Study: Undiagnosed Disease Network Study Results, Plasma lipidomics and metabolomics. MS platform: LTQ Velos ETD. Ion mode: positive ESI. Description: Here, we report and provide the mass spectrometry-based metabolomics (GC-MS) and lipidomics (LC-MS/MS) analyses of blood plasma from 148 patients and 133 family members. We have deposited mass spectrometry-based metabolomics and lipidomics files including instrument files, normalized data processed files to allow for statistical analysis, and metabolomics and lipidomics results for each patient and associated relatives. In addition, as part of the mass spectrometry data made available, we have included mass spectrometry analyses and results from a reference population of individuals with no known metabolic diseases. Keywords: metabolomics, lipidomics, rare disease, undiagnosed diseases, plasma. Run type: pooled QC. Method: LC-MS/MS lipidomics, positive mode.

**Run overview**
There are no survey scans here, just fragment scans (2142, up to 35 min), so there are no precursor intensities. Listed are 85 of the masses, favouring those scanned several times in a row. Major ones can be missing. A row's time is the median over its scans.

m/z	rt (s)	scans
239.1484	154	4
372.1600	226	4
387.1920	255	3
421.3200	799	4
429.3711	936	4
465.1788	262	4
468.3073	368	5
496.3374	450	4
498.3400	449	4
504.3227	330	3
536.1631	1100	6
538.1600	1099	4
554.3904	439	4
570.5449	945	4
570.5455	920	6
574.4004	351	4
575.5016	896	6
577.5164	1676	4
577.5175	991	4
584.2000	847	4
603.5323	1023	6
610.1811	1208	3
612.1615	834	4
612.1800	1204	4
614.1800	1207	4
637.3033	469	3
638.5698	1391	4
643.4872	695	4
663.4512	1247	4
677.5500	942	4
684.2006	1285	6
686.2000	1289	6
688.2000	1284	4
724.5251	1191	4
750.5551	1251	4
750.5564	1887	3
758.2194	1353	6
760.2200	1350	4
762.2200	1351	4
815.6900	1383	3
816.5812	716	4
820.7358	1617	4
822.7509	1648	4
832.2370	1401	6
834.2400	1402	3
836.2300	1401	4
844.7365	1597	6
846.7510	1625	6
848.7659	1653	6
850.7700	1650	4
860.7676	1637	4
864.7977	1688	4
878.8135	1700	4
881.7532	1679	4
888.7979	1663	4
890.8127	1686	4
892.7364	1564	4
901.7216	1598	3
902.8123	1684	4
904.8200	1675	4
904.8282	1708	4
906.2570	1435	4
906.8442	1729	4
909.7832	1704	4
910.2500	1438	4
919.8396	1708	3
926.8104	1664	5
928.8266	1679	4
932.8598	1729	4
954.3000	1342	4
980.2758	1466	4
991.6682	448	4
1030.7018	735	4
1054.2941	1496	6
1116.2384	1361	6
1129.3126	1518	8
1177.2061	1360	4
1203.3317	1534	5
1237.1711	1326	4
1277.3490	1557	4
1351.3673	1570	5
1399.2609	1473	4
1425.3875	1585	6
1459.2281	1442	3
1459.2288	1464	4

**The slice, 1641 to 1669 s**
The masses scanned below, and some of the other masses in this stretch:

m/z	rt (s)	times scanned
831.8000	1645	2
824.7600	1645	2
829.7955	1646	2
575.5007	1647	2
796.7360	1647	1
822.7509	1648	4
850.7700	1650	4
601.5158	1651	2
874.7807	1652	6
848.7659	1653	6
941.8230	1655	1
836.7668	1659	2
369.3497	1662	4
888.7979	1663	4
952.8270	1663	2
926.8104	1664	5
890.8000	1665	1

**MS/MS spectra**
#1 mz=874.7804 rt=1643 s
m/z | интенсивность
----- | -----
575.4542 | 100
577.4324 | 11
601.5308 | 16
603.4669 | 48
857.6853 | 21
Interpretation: Ion formula probably C55H104NO6+. Likely class: Glycerolipids. This scan alone may not settle the call.
Assigned peaks: 575.4542: C35H61NO5+•

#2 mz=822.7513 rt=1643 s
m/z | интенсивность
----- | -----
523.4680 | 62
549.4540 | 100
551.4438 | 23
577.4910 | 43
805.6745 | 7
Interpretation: Ion formula probably C51H100NO6+. Much of the strong signal is not assigned to this ion.

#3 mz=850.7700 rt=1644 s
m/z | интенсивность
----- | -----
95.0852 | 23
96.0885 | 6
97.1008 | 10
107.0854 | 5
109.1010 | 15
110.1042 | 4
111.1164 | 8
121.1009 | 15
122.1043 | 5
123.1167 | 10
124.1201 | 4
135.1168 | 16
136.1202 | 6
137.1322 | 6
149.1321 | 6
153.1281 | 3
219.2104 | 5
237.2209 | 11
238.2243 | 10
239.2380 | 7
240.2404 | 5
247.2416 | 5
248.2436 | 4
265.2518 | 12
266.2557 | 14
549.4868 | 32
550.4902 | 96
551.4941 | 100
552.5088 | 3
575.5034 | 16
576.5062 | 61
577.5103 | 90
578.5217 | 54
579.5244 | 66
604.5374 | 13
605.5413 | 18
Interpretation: Ion formula probably C53H102NO6+. What was isolated is the M+2 isotope of that ion.

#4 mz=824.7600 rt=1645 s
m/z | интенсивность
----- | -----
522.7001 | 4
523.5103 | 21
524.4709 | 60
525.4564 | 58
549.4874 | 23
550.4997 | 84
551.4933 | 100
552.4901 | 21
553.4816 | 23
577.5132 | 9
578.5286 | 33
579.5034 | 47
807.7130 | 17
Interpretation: Ion formula probably C51H100NO6+. What was isolated is the M+2 isotope of that ion.

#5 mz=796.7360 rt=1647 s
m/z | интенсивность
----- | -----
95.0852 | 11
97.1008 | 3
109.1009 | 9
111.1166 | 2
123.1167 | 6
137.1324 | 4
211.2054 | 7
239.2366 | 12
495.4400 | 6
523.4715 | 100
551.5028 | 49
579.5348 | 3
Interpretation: Lipid: TG 46:0 (C49H94O6, [M+NH4]+).
Assigned peaks: 551.5028: C35H67O4+ | 523.4715: C33H63O4+ | 495.4400: C31H59O4+ | 239.2366: C16H31O+ | 211.2054: C14H27O+ | 123.1167: C9H15+ | 109.1009: C8H13+ | 95.0852: C7H11+

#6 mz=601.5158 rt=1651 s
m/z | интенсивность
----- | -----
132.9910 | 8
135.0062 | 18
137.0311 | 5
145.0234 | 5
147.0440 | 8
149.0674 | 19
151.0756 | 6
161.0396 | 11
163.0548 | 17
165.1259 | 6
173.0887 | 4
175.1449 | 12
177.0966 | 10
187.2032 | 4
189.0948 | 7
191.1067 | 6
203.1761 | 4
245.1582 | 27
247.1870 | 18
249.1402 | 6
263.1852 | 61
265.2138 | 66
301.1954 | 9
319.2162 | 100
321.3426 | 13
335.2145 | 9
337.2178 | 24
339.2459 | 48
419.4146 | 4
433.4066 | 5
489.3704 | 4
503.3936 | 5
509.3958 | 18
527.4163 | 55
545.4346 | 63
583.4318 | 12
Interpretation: Ion formula probably C39H69O4+. This scan alone may not settle the call. Much of the strong signal is not assigned to this ion.

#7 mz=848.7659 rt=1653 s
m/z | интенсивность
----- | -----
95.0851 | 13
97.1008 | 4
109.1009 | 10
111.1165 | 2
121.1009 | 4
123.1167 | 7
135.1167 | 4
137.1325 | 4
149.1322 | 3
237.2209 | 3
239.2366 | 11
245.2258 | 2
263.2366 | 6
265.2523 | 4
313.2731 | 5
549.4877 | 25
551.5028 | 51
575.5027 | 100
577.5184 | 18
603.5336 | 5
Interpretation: triacylglycerol; TG 50:2; C53H98O6; [M+NH4]+.
Assigned peaks: 603.5336: C39H71O4+ | 577.5184: C37H69O4+ | 575.5027: C37H67O4+ | 551.5028: C35H67O4+ | 549.4877: C35H65O4+ | 313.2731: C19H37O3+ | 263.2366: C18H31O+ | 239.2366: C16H31O+ | 135.1167: C10H15+ | 123.1167: C9H15+ | 121.1009: C9H13+ | 109.1009: C8H13+ | 95.0851: C7H11+

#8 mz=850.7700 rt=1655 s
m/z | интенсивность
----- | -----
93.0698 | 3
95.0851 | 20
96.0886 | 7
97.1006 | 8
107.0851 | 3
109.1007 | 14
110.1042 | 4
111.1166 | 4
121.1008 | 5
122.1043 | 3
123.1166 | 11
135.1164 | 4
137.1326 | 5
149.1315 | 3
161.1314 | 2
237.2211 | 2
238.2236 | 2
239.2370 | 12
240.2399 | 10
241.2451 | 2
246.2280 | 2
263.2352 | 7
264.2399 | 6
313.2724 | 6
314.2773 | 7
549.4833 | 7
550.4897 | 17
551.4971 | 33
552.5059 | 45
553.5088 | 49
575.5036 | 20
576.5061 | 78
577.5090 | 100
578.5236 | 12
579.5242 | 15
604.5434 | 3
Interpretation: Ion formula probably C53H102NO6+. What was isolated is the M+2 isotope of that ion.

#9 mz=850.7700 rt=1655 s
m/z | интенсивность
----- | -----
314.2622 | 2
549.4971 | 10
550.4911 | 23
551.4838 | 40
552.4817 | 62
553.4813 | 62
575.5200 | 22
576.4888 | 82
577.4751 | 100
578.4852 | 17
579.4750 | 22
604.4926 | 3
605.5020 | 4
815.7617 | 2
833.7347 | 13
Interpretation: Ion formula probably C53H102NO6+. What was isolated is the M+2 isotope of that ion.

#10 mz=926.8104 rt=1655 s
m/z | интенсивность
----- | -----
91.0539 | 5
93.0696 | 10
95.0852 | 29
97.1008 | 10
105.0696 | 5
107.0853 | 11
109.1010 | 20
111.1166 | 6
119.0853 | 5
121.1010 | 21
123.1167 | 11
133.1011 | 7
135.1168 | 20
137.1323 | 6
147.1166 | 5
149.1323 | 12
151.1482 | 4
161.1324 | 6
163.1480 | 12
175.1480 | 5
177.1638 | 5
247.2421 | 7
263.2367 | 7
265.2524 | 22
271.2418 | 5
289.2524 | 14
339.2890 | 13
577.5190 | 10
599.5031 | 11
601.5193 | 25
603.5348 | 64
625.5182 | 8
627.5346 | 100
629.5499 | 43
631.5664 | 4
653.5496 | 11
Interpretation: triacylglycerol; TG 56:5; C59H104O6; [M+NH4]+.
Assigned peaks: 653.5496: C43H73O4+ | 631.5664: C41H75O4+ | 629.5499: C41H73O4+ | 627.5346: C41H71O4+ | 625.5182: C41H69O4+ | 603.5348: C39H71O4+ | 601.5193: C39H69O4+ | 599.5031: C39H67O4+ | 577.5190: C37H69O4+ | 339.2890: C21H39O3+ | 289.2524: C20H33O+ | 271.2418: C20H31+ | 265.2524: C18H33O+ | 263.2367: C18H31O+ | 247.2421: C18H31+ | 177.1638: C13H21+ | 175.1480: C13H19+ | 163.1480: C12H19+ | 161.1324: C12H17+ | 151.1482: C11H19+ | 149.1323: C11H17+ | 147.1166: C11H15+ | 137.1323: C10H17+ | 135.1168: C10H15+ | 133.1011: C10H13+ | 123.1167: C9H15+ | 121.1010: C9H13+ | 119.0853: C9H11+ | 111.1166: C8H15+ | 109.1010: C8H13+ | 107.0853: C8H11+ | 105.0696: C8H9+ | 97.1008: C7H13+ | 95.0852: C7H11+ | 93.0696: C7H9+ | 91.0539: C7H7+

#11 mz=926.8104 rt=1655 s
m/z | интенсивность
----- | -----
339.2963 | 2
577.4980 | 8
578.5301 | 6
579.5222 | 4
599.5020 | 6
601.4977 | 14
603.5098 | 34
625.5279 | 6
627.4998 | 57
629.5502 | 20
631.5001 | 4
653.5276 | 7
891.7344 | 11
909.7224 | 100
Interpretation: Composition C59H108NO6+; not identified further. This scan alone may not settle the call. Much of the strong signal is not assigned to this ion.

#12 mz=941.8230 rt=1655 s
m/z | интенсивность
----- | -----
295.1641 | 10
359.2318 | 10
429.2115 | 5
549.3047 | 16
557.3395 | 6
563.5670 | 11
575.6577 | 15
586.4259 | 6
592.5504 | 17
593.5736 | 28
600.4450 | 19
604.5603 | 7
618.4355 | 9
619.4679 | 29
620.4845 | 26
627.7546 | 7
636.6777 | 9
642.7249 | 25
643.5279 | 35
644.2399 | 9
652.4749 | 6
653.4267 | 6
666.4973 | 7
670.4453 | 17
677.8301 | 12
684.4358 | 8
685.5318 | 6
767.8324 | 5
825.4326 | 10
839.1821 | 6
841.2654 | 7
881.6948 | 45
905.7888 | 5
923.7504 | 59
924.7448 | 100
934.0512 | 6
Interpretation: Ion formula probably C59H109N2O6+. Another ion of the same compound would help confirm this.

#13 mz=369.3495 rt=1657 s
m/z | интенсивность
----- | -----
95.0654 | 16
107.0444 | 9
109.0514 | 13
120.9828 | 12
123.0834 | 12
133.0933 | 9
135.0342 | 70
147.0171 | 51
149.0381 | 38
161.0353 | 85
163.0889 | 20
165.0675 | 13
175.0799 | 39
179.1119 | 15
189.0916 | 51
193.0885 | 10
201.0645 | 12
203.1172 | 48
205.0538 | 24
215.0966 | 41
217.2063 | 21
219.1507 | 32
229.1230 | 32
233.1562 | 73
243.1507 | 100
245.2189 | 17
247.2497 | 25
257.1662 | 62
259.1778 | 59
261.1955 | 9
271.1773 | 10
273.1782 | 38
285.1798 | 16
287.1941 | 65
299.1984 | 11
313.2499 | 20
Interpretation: Composition C27H45+; not identified further. This scan alone may not settle the call. Much of the strong signal is not assigned to this ion.

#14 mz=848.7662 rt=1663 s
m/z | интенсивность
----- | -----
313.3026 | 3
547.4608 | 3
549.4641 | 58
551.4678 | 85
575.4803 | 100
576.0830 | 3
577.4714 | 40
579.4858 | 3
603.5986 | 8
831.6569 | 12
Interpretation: Ion formula probably C53H102NO6+. This scan alone may not settle the call. Much of the strong signal is not assigned to this ion.

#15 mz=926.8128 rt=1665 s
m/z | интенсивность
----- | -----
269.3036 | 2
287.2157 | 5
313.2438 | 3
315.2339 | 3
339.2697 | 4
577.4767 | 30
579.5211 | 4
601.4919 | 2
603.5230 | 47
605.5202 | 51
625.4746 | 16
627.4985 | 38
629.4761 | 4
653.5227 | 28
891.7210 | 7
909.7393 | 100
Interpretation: Composition C59H108NO6+; not identified further. Much of the strong signal is not assigned to this ion.

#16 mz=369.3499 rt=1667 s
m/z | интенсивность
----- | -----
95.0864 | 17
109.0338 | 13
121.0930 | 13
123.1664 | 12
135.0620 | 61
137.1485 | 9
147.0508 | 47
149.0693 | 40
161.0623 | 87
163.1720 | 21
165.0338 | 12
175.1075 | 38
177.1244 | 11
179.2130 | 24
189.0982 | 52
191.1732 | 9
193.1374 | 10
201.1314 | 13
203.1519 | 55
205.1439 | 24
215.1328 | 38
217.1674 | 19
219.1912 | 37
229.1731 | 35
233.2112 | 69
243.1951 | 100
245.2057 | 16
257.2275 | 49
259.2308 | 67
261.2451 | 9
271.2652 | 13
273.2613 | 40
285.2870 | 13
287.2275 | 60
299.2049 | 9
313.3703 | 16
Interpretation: Ion formula probably C27H45+. This scan alone may not settle the call. Much of the strong signal is not assigned to this ion.

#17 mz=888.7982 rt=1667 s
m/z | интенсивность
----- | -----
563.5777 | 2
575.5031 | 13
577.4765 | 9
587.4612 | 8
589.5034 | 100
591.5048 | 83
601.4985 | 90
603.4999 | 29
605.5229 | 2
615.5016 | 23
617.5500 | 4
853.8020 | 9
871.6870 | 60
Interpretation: Composition C56H106NO6+; not identified further. Much of the strong signal is not assigned to this ion.

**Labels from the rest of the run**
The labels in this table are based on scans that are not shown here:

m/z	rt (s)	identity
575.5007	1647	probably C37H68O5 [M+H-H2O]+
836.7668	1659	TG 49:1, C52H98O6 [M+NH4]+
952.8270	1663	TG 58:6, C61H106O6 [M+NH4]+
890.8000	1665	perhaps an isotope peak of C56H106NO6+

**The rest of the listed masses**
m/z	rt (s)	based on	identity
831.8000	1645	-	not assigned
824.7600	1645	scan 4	perhaps an isotope peak of C51H100NO6+
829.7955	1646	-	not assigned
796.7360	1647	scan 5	TG 46:0, C49H94O6 [M+NH4]+
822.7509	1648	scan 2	tentatively C51H100NO6+ (the spectrum may be mixed)
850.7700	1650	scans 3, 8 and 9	perhaps an isotope peak of C53H102NO6+
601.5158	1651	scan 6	tentatively C39H69O4+ (the spectrum may be mixed)
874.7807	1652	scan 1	tentatively C55H104NO6+
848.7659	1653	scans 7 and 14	TG 50:2, C53H98O6 [M+NH4]+
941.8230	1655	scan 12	tentatively C59H109N2O6+
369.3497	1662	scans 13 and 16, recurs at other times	probably C27H45+ (the spectrum may be mixed) (perhaps background, or a peak's tail)
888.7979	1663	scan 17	probably C56H106NO6+ (the spectrum may be mixed)
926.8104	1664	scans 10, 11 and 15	TG 56:5, C59H104O6 [M+NH4]+